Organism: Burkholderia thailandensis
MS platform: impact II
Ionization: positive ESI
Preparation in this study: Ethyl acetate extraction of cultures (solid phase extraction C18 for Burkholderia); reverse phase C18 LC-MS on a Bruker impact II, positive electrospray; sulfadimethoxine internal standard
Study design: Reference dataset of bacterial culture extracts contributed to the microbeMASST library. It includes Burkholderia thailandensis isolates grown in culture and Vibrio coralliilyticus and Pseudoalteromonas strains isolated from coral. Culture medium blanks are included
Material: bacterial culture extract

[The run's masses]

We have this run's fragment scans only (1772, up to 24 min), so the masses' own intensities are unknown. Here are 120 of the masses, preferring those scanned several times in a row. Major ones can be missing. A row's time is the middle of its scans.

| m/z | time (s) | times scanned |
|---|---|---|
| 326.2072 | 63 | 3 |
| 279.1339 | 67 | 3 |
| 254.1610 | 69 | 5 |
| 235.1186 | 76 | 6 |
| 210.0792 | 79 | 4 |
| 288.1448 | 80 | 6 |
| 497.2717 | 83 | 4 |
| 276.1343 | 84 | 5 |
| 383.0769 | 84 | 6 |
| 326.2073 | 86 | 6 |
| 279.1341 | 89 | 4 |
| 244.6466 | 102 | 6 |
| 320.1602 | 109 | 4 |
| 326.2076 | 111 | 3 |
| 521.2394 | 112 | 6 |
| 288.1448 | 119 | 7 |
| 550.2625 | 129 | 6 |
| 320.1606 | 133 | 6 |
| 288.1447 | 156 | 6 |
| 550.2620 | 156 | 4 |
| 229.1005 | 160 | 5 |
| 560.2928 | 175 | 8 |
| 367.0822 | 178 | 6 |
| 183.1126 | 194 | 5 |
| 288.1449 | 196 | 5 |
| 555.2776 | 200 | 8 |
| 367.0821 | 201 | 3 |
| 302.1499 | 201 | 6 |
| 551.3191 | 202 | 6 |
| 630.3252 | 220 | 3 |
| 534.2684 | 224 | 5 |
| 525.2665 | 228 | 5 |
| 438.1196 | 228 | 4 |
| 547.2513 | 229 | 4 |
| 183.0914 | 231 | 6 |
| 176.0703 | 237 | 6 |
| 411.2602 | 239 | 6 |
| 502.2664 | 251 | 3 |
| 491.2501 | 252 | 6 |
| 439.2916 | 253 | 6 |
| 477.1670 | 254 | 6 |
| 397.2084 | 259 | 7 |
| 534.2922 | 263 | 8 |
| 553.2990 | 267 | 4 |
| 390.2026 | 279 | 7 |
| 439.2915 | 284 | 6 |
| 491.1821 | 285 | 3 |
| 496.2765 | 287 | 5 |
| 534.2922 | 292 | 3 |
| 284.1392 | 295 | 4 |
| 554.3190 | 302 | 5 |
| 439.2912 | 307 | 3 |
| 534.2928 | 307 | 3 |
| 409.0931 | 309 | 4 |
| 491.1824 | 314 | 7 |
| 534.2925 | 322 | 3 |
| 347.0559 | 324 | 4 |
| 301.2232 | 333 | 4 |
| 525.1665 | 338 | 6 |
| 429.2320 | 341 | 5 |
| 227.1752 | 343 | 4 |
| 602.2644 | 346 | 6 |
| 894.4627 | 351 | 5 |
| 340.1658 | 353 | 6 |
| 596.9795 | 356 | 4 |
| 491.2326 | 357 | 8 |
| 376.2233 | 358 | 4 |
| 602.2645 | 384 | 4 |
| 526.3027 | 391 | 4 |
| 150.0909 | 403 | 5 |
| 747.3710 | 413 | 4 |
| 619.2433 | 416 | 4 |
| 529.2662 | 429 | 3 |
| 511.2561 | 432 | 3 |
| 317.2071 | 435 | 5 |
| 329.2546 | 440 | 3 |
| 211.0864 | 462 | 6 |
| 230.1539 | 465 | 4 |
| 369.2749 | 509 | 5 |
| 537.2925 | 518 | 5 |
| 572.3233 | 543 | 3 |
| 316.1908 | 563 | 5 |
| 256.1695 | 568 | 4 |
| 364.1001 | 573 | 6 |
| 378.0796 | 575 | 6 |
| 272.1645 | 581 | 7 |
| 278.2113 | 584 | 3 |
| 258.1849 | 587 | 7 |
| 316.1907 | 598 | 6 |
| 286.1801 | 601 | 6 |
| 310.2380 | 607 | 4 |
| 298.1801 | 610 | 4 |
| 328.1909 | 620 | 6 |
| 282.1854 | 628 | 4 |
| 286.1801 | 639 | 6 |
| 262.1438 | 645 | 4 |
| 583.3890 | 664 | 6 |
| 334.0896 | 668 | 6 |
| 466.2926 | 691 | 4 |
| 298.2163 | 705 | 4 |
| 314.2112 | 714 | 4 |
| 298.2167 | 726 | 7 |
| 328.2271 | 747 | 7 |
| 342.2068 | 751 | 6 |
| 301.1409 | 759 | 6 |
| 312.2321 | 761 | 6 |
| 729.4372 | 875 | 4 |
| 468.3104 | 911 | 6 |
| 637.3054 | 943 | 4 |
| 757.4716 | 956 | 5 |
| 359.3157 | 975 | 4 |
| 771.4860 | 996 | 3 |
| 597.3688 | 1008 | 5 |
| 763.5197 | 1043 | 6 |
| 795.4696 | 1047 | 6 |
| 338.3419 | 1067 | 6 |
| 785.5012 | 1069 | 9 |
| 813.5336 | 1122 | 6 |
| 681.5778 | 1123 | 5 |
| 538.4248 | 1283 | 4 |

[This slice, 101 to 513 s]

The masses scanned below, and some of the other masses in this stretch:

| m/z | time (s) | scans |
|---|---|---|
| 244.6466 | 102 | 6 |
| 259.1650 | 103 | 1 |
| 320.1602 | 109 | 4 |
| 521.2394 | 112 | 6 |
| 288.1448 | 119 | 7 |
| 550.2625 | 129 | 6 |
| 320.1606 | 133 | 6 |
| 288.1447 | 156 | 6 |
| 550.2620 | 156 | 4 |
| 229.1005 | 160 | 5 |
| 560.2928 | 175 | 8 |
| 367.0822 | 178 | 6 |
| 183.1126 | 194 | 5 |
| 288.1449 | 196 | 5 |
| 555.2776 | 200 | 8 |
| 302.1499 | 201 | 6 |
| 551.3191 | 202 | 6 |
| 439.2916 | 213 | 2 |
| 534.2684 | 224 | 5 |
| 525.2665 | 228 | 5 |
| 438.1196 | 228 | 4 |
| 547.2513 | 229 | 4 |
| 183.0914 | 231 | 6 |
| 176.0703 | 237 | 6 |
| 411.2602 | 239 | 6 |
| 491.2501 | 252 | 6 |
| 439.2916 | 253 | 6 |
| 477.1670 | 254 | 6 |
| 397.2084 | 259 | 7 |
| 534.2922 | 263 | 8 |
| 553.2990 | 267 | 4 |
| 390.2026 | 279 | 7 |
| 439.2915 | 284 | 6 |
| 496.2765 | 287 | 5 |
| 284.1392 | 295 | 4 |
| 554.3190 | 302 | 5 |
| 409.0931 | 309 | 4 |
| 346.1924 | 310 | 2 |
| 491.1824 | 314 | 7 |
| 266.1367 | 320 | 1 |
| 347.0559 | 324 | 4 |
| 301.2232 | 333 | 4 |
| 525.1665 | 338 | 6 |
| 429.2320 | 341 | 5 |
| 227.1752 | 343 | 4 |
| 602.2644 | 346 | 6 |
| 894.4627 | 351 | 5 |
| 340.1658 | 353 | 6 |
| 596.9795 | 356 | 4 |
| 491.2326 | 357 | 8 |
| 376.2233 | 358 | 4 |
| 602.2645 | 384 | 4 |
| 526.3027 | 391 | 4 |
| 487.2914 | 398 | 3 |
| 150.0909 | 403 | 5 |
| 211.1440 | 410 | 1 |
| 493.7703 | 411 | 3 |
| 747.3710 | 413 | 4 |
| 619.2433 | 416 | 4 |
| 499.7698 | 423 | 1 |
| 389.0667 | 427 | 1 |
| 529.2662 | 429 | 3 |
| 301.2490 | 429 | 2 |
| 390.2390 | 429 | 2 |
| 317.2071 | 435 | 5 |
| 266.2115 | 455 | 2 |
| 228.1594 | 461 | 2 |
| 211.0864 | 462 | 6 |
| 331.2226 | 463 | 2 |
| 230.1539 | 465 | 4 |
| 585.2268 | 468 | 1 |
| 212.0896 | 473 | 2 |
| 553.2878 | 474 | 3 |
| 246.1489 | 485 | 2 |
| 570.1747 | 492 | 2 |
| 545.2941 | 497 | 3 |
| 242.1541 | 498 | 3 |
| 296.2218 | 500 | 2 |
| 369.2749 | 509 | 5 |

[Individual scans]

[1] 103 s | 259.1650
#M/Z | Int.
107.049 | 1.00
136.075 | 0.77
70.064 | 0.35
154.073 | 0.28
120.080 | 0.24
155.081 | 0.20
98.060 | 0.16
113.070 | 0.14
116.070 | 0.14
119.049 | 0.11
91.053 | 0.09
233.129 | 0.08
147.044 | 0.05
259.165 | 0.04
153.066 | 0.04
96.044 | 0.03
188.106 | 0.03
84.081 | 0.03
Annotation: Ion C12H23N2O4+, likely [M+H]+ of C12H22N2O4; structure open. (p = 0.76).
Fragment ions: 259.165 precursor; 155.081 C7H11N2O2+; 154.073 C7H10N2O2+•; 136.075 C8H10NO+; 120.080 C8H10N+; 119.049 C8H7O+; 116.070 C5H10NO2+; 113.070 C5H9N2O+; 107.049 C7H7O+; 98.060 C5H8NO+; 91.053 C7H7+; 70.064 C4H8N+

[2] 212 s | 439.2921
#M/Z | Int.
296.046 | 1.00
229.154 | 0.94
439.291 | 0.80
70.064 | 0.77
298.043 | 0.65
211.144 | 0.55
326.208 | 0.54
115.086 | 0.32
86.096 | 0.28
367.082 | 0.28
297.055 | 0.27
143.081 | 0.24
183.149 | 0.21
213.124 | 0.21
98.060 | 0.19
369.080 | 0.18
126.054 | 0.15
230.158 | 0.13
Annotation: Ion C22H39N4O5+, likely [M+H]+ of C22H38N4O5; structure open. (p = 0.98).
Fragment ions: 439.291 precursor; 229.154 C11H21N2O3+; 213.124 C10H17N2O3+; 211.144 C11H19N2O2+; 183.149 C10H19N2O+; 143.081 C6H11N2O2+; 126.054 C6H8NO2+; 115.086 C5H11N2O+; 98.060 C5H8NO+; 86.096 C5H12N+; 70.064 C4H8N+
Possible structures for C22H38N4O5 [M+H]+ (probability): CCC(C)C(N)C(=O)N1CCCC1C(=O)N1CCCC1C(=O)NC(C(=O)O)C(C)CC (in silico) 0.04; CC(C)CC(N)C(=O)N1CCCC1C(=O)N1CCCC1C(=O)NC(CC(C)C)C(=O)O 0.04; CCC(C)C(NC(=O)C1CCCN1C(=O)C1CCCN1C(=O)C(N)CC(C)C)C(=O)O (in silico) 0.03; other 0.89

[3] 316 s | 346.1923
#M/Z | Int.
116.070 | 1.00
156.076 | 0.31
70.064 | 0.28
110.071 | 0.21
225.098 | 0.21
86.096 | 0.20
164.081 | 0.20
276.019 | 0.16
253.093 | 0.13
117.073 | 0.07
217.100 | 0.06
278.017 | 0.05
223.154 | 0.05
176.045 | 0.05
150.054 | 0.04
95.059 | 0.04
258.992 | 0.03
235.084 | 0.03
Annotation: Low-mass fragments fit 116.070 C5H10NO2+, 110.071 C5H8N3+, 70.064 C4H8N+. Tentative formulas, best first: C19H25FN3O2+ 0.29. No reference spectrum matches.

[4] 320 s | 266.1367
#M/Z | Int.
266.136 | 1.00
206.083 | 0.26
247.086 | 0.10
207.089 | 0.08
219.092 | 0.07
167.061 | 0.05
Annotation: Composition C12H21NNaO4+; not identified further. Another ion of the same compound would help confirm this.

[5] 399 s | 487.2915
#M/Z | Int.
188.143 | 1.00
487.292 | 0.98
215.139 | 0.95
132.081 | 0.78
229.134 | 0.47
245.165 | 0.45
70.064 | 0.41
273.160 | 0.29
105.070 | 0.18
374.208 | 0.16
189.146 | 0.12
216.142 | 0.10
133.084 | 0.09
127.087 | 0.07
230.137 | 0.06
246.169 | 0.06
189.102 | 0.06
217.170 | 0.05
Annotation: Ion C26H39N4O5+, likely [M+H]+ of C26H38N4O5; structure open. (p = 0.76).
Fragment ions: 487.292 precursor; 374.208 C20H28N3O4+; 273.160 C16H21N2O2+; 245.165 C15H21N2O+; 229.134 C14H17N2O+; 217.170 C14H21N2+; 215.139 C10H19N2O3+; 189.102 C11H13N2O+; 188.143 C13H18N+; 132.081 C9H10N+; 127.087 C6H11N2O+; 105.070 C8H9+; 70.064 C4H8N+

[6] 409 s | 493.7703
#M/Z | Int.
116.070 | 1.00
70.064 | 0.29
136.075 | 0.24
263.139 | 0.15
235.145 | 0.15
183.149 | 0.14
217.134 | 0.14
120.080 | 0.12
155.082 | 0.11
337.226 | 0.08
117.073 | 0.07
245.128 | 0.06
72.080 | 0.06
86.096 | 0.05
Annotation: Low-mass fragments fit 120.080 C8H10N+, 116.070 C5H10NO2+, 86.096 C5H12N+, 72.080 C4H10N+. No formula scored well. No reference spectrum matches.

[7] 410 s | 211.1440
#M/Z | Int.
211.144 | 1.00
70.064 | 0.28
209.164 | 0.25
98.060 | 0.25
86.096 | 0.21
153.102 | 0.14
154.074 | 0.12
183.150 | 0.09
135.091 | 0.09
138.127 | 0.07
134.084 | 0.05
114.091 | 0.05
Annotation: Likely Cyclo(proline-leucine), CC(C)CC1NC(=O)C2CCCN2C1=O or a close isomer (C11H18N2O2, [M+H]+). (p = 0.77). Likely class: Carboxylic acids and derivatives.
Fragment ions: 211.144 precursor; 154.074 C7H10N2O2+•; 153.102 C8H13N2O+ (loss of C3H6O); 138.127 C9H16N+ (loss of C2H3NO2); 135.091 C8H11N2+ (loss of C3H8O2); 134.084 C8H10N2+•; 114.091 C6H12NO+ (loss of C5H7NO); 98.060 C5H8NO+; 86.096 C5H12N+; 70.064 C4H8N+

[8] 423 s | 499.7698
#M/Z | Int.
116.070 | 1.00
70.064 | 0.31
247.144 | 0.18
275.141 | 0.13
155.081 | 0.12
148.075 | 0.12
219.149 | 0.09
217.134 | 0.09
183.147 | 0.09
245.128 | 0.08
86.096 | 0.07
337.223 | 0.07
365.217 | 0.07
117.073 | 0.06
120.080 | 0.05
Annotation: Low-mass fragments fit 155.081 C7H11N2O2+, 116.070 C5H10NO2+, 86.096 C5H12N+, 70.064 C4H8N+. No formula scored well. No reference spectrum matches.

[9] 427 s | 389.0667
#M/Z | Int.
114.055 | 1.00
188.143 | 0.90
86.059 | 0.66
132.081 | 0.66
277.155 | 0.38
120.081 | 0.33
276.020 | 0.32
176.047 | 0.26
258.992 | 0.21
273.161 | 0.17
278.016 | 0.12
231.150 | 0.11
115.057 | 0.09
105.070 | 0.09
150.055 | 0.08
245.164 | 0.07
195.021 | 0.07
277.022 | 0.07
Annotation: Ion C16H19Cl2N2O5+, likely [M+H]+ of C16H18Cl2N2O5; structure open. (p = 0.77).
Fragment ions: 258.992 C11H9Cl2O3+; 195.021 C10H8ClO2+; 188.143 C13H18N+; 176.047 C7H11ClNO2+; 150.055 C8H8NO2+; 132.081 C9H10N+; 120.081 C8H10N+; 114.055 C5H8NO2+; 105.070 C8H9+; 86.059 C4H8NO+

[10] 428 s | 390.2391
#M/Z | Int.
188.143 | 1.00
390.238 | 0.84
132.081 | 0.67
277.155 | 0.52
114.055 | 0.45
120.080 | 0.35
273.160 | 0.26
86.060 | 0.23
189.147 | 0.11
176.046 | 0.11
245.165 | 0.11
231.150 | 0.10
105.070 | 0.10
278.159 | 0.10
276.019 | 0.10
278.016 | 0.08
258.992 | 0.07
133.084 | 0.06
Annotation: Best ion formula, uncertain: C21H32N3O4+. A better scan would help confirm this. (p = 0.75).
Fragment ions: 390.238 precursor; 277.155 C15H21N2O3+; 273.160 C16H21N2O2+; 245.165 C15H21N2O+; 231.150 C14H19N2O+; 188.143 C13H18N+; 176.046 C10H8O3+•; 132.081 C9H10N+; 120.080 C8H10N+; 114.055 C5H8NO2+; 105.070 C8H9+; 86.060 C4H8NO+

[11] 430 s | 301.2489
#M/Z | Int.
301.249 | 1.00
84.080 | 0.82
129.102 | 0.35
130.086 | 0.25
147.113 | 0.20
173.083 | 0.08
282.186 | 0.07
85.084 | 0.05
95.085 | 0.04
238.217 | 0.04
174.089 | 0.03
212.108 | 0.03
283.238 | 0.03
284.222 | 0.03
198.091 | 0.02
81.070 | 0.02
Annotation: [M+H]+ of C16H32N2O3; best candidate, uncertain: Lys-C10:0, CCCCCCCCCC(=O)NC(CCCCN)C(=O)O. (p = 0.65).
Fragment ions: 301.249 precursor; 238.217 C15H28NO+ (loss of CH5NO2); 147.113 C6H15N2O2+; 130.086 C6H12NO2+; 129.102 C6H13N2O+; 95.085 C7H11+; 84.080 C5H10N+
Possible structures for C16H32N2O3 [M+H]+ (probability): Lys-C10:0, CCCCCCCCCC(=O)NC(CCCCN)C(=O)O 0.65; other 0.35

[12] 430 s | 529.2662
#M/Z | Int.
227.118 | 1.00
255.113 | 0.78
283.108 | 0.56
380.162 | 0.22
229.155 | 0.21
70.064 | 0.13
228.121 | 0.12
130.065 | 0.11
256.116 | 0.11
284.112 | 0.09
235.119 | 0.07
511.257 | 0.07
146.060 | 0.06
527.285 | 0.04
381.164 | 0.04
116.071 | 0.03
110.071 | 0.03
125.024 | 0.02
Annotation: Best ion formula, uncertain: C27H37N4O7+. Another ion of the same compound would help confirm this. (p = 0.84).
Fragment ions: 283.108 C16H15N2O3+; 255.113 C15H15N2O2+; 235.119 C11H15N4O2+; 229.155 C11H21N2O3+; 227.118 C14H15N2O+; 146.060 C9H8NO+; 130.065 C9H8N+; 70.064 C4H8N+

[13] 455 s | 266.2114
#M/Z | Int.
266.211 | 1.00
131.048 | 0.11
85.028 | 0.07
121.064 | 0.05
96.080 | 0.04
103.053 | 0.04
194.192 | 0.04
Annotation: Best ion formula, uncertain: C16H28NO2+. (p = 0.73).
Fragment ions: 266.211 precursor; 121.064 C8H9O+; 103.053 C8H7+; 96.080 C6H10N+; 85.028 C4H5O2+

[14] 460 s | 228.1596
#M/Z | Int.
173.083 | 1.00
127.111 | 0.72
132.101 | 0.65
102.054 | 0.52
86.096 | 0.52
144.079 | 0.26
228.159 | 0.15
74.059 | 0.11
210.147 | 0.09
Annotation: Composition C12H22NO3+; not identified further. (p = 0.98). Likely class: Carboxylic acids and derivatives. A better scan would help confirm this.
Fragment ions: 228.159 precursor; 132.101 C6H14NO2+ (loss of C6H8O); 127.111 C8H15O+; 102.054 C4H8NO2+; 86.096 C5H12N+

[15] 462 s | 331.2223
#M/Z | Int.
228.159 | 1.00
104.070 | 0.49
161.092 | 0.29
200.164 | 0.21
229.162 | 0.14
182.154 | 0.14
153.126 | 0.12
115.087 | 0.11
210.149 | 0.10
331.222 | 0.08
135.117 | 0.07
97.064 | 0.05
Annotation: Best ion formula, uncertain: C16H31N2O5+. (p = 0.69).
Fragment ions: 331.222 precursor; 228.159 C12H22NO3+; 210.149 C12H20NO2+; 200.164 C11H22NO2+; 182.154 C11H20NO+; 161.092 C6H13N2O3+; 153.126 C10H17O+; 135.117 C10H15+; 115.087 C5H11N2O+; 104.070 C4H10NO2+; 97.064 C6H9O+
Possible structures for C16H30N2O5 [M+H]+ (probability): CCCCCCCC(O)CC(=O)NCC(=O)NC(CC)C(=O)O (in silico) 0.12; other 0.88

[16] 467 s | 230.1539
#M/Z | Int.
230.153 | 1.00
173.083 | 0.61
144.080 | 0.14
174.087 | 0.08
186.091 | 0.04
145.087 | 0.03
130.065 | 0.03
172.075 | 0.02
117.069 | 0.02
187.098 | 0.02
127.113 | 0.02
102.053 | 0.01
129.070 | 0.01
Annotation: [M+H]+ of C15H19NO; best candidate, uncertain: 3-Methyl-2-pentyl-1H-quinolin-4-one, CCCCCc1[nH]c2ccccc2c(=O)c1C. (p = 0.62).
Fragment ions: 230.153 precursor; 186.091 C12H12NO+ (loss of C3H8); 173.083 C11H11NO+•; 144.080 C10H10N+ (loss of C5H10O); 130.065 C9H8N+
Possible structures for C15H19NO [M+H]+ (probability): 3-Methyl-2-pentyl-1H-quinolin-4-one, CCCCCc1[nH]c2ccccc2c(=O)c1C 0.62; 1-Methyl-2-pentyl-4(1H)-quinolinone, CCCCCc1cc(=O)c2ccccc2n1C 0.04; 2-methyl-3-pentyl-1H-quinolin-4-one, CCCCCc1c(C)[nH]c2ccccc2c1=O 0.04; other 0.30

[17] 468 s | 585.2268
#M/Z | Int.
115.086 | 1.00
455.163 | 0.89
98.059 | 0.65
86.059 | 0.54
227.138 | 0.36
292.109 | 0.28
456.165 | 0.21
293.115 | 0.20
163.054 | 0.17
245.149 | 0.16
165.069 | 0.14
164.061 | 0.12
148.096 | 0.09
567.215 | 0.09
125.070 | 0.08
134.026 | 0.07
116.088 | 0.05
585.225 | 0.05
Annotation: Tentative formulas, best first: C30H37N2O8S+ 0.53. The first would be C30H36N2O8S as [M+H]+. Assuming C30H37N2O8S+: peaks explained: 567.215 C30H35N2O7S+, 455.163 C24H27N2O5S+, 245.149 C11H21N2O4+, 227.138 C11H19N2O3+, 148.096 C6H14NO3+, 134.026 C4H8NO2S+, 125.070 C6H9N2O+, 115.086 C5H11N2O+, 98.059 C5H8NO+, 86.059 C4H8NO+. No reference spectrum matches.

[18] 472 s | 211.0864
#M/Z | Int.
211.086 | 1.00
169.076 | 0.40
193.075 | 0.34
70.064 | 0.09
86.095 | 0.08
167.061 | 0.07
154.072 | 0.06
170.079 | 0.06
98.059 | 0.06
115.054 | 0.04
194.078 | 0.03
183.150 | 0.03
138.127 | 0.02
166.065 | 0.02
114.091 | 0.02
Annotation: 1-acetyl beta carboline, CC(=O)c1nccc2c1[nH]c1ccccc12; C13H10N2O, [M+H]+. No standard was run. (p = 0.93). Likely class: Harmala alkaloids.
Fragment ions: 211.086 precursor; 193.075 C13H9N2+ (loss of H2O); 169.076 C11H9N2+ (loss of C2H2O); 167.061 C11H7N2+ (loss of C2H4O); 166.065 C12H8N+ (loss of CH3NO); 115.054 C9H7+ (loss of C4H4N2O)
Possible structures for C13H10N2O [M+H]+ (probability): 1-acetyl beta carboline, CC(=O)c1nccc2c1[nH]c1ccccc12 0.93; other 0.07

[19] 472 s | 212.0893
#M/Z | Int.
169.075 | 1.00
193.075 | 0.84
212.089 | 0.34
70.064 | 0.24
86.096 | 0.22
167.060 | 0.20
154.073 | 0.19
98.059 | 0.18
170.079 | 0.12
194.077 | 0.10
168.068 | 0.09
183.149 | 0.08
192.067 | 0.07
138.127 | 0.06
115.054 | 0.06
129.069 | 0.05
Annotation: [M+H]+ of C13H10N2O; best candidate, uncertain: 1-acetyl beta carboline, CC(=O)c1nccc2c1[nH]c1ccccc12. The selected precursor is its M+1 isotope peak. (p = 0.65)

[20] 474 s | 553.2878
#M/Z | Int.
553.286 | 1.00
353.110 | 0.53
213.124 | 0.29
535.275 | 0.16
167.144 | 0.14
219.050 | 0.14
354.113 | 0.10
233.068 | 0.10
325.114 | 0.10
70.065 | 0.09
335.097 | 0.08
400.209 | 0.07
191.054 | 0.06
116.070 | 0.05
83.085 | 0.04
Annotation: Formula C29H42N2O7 ([M+Na]+), rings plus double bonds: 10. No structure assigned.
Fragment ions: 553.286 precursor; 535.275 C29H40N2NaO6+ (loss of H2O); 400.209 C21H31NNaO5+; 353.110 C17H18N2NaO5+; 335.097 C14H18NNaO7+•; 325.114 C16H18N2NaO4+; 233.068 C13H10N2NaO+; 219.050 C8H11O7+; 191.054 C7H11O6+; 167.144 C11H19O+; 116.070 C5H10NO2+; 83.085 C6H11+; 70.065 C4H8N+

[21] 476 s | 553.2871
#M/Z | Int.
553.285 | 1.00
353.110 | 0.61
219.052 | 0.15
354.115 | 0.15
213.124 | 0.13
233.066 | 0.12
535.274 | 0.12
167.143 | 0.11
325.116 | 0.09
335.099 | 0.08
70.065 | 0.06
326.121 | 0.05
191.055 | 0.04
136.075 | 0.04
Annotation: Losses from the precursor: H2O to 535.274. Low-mass fragments fit 167.143 C11H19O+, 136.075 C8H10NO+, 70.065 C4H8N+. No formula scored well. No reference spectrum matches.

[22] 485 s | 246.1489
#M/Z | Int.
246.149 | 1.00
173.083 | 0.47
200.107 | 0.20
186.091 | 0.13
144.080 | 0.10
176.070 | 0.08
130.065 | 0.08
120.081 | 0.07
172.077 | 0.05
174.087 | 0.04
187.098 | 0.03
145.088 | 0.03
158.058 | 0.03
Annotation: Ion C15H20NO2+, likely [M+H]+ of C15H19NO2; structure open. (p = 0.98). Likely class: Quinolines and derivatives.
Fragment ions: 246.149 precursor; 200.107 C13H14NO+ (loss of C2H6O); 186.091 C12H12NO+ (loss of C3H8O); 176.070 C10H10NO2+ (loss of C5H10); 173.083 C11H11NO+•; 144.080 C10H10N+; 130.065 C9H8N+; 120.081 C8H10N+

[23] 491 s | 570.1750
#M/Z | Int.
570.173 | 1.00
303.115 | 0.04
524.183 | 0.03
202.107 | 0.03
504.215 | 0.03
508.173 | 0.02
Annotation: Ion C23H37N3NaO6S3+, likely [M+Na]+ of C23H37N3O6S3; structure open. Another ion of the same compound would help confirm this. (p = 0.74).
Fragment ions: 570.173 precursor; 508.173 C22H35N3NaO3S3+ (loss of CH2O3); 504.215 C23H35N3NaO6S+ (loss of H2S2); 202.107 C9H16NO4+

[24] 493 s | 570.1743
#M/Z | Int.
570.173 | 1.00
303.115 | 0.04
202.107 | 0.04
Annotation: Ion C23H37N3NaO6S3+, likely [M+Na]+ of C23H37N3O6S3; structure open. Another ion of the same compound would help confirm this. (p = 0.91).
Fragment ions: 570.173 precursor; 202.107 C9H16NO4+

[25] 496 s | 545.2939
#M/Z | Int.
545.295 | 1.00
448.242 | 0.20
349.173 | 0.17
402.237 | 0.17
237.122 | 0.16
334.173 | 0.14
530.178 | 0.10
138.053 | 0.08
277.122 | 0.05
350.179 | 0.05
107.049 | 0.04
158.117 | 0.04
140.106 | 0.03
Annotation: Ion C26H42N4NaO7+, likely [M+Na]+ of C26H42N4O7; structure open. (p = 0.98).
Fragment ions: 545.295 precursor; 349.173 C16H26N2NaO5+; 334.173 C15H25N3NaO4+; 277.122 C19H17O2+; 158.117 C8H16NO2+; 140.106 C8H14NO+; 138.053 C5H9NNaO2+; 107.049 C7H7O+

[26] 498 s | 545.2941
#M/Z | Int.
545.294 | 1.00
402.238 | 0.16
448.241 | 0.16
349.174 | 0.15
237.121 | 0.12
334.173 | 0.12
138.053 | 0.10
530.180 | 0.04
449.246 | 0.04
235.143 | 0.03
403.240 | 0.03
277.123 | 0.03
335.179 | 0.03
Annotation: Ion C26H42N4NaO7+, likely [M+Na]+ of C26H42N4O7; structure open. (p = 0.95).
Fragment ions: 545.294 precursor; 402.238 C22H32N3O4+; 334.173 C15H25N3NaO4+; 277.123 C19H17O2+; 237.121 C10H18N2NaO3+; 235.143 C13H19N2O2+; 138.053 C5H9NNaO2+

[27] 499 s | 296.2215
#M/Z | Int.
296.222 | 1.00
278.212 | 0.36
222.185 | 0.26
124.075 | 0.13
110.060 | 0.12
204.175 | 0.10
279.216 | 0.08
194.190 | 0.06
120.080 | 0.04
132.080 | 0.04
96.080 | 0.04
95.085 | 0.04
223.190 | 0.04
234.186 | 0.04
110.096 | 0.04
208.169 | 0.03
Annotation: Composition C17H30NO3+; not identified further. (p = 0.99).
Fragment ions: 296.222 precursor; 278.212 C17H28NO2+ (loss of H2O); 234.186 C15H24NO+ (loss of C2H6O2); 222.185 C14H24NO+ (loss of C3H6O2); 208.169 C13H22NO+ (loss of C4H8O2); 204.175 C14H22N+ (loss of C3H8O3); 194.190 C13H24N+; 132.080 C9H10N+; 124.075 C7H10NO+; 120.080 C8H10N+; 110.096 C7H12N+; 110.060 C6H8NO+; 96.080 C6H10N+; 95.085 C7H11+

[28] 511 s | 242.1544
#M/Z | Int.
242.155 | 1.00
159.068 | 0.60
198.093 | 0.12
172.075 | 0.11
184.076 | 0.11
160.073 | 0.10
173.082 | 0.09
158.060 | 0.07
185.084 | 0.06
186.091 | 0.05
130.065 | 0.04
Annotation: Composition C16H20NO+; not identified further. (p = 1.00).
Fragment ions: 242.155 precursor; 186.091 C12H12NO+ (loss of C4H8); 184.076 C12H10NO+ (loss of C4H10); 173.082 C11H11NO+•; 172.075 C11H10NO+ (loss of C5H10); 159.068 C10H9NO+•; 158.060 C10H8NO+ (loss of C6H12); 130.065 C9H8N+

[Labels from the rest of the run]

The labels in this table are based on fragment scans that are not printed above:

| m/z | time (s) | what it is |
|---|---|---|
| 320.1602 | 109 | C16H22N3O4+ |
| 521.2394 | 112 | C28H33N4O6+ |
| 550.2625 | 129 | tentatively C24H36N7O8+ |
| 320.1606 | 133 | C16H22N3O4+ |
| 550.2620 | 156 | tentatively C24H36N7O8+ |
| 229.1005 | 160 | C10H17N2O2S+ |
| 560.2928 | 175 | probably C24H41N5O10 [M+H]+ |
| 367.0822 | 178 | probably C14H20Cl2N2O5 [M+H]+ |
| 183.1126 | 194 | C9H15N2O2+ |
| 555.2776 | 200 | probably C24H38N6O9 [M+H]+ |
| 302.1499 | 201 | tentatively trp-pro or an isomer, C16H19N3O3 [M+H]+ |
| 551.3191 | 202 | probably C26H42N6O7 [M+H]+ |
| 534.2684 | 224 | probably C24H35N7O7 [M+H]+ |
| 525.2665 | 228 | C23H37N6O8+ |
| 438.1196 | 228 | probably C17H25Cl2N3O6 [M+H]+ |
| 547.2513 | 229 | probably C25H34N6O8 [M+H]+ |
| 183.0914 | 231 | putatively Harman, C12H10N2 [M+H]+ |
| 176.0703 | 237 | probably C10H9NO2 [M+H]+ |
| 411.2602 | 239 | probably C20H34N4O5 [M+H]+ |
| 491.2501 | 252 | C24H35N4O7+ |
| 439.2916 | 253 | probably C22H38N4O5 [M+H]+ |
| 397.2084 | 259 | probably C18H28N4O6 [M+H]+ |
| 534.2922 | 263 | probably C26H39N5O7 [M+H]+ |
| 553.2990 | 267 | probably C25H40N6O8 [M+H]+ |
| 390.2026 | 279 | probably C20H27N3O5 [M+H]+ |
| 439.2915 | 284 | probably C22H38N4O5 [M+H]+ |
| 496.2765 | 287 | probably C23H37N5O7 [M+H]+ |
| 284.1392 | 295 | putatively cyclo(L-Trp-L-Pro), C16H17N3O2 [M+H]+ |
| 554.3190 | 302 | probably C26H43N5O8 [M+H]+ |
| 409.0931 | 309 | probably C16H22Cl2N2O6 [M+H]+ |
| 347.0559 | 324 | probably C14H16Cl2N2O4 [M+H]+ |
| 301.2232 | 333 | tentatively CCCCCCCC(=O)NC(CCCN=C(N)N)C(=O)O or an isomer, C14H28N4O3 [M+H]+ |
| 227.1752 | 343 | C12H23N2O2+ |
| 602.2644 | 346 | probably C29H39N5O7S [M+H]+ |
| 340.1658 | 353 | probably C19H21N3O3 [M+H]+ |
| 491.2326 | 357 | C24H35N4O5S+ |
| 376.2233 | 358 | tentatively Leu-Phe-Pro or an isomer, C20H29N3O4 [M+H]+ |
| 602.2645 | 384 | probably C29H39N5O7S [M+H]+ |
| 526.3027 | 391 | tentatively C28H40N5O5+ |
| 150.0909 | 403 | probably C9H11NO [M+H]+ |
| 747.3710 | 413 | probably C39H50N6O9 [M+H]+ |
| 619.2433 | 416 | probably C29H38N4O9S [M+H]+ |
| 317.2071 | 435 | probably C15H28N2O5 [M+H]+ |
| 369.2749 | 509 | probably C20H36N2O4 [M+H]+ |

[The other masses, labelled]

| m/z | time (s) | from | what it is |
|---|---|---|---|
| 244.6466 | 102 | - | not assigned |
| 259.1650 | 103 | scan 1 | probably C12H22N2O4 [M+H]+ |
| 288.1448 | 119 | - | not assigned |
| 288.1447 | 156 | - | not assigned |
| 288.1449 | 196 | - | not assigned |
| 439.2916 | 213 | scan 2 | probably C22H38N4O5 [M+H]+ |
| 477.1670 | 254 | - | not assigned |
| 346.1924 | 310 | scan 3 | not assigned |
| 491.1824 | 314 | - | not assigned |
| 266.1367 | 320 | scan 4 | probably C12H21NNaO4+ |
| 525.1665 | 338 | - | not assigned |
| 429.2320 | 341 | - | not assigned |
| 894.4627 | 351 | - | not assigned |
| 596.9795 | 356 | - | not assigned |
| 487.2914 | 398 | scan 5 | probably C26H38N4O5 [M+H]+ |
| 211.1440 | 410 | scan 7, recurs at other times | likely Cyclo(proline-leucine) or an isomer, C11H18N2O2 [M+H]+ (perhaps background, or a peak's tail) |
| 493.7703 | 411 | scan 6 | not assigned |
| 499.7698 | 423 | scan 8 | not assigned |
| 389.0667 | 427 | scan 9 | probably C16H18Cl2N2O5 [M+H]+ |
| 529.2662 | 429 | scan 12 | tentatively C27H37N4O7+ |
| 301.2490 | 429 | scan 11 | tentatively Lys-C10:0, C16H32N2O3 [M+H]+ |
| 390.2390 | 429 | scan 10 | tentatively C21H32N3O4+ |
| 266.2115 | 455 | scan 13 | tentatively C16H28NO2+ |
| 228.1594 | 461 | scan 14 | probably C12H22NO3+ |
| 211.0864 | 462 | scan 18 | 1-acetyl beta carboline, C13H10N2O [M+H]+ |
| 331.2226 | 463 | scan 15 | tentatively C16H31N2O5+ |
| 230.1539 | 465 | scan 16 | tentatively 3-Methyl-2-pentyl-1H-quinolin-4-one, C15H19NO [M+H]+ |
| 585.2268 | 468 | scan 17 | not assigned |
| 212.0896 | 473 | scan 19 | perhaps an isotope peak of C13H11N2O+ |
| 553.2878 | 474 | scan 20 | probably C29H42N2O7 [M+Na]+ |
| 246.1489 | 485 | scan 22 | probably C15H19NO2 [M+H]+ |
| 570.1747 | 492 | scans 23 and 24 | probably C23H37N3O6S3 [M+Na]+ |
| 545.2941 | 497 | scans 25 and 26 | probably C26H42N4O7 [M+Na]+ |
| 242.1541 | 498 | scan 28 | C16H20NO+ |
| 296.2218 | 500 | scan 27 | C17H30NO3+ |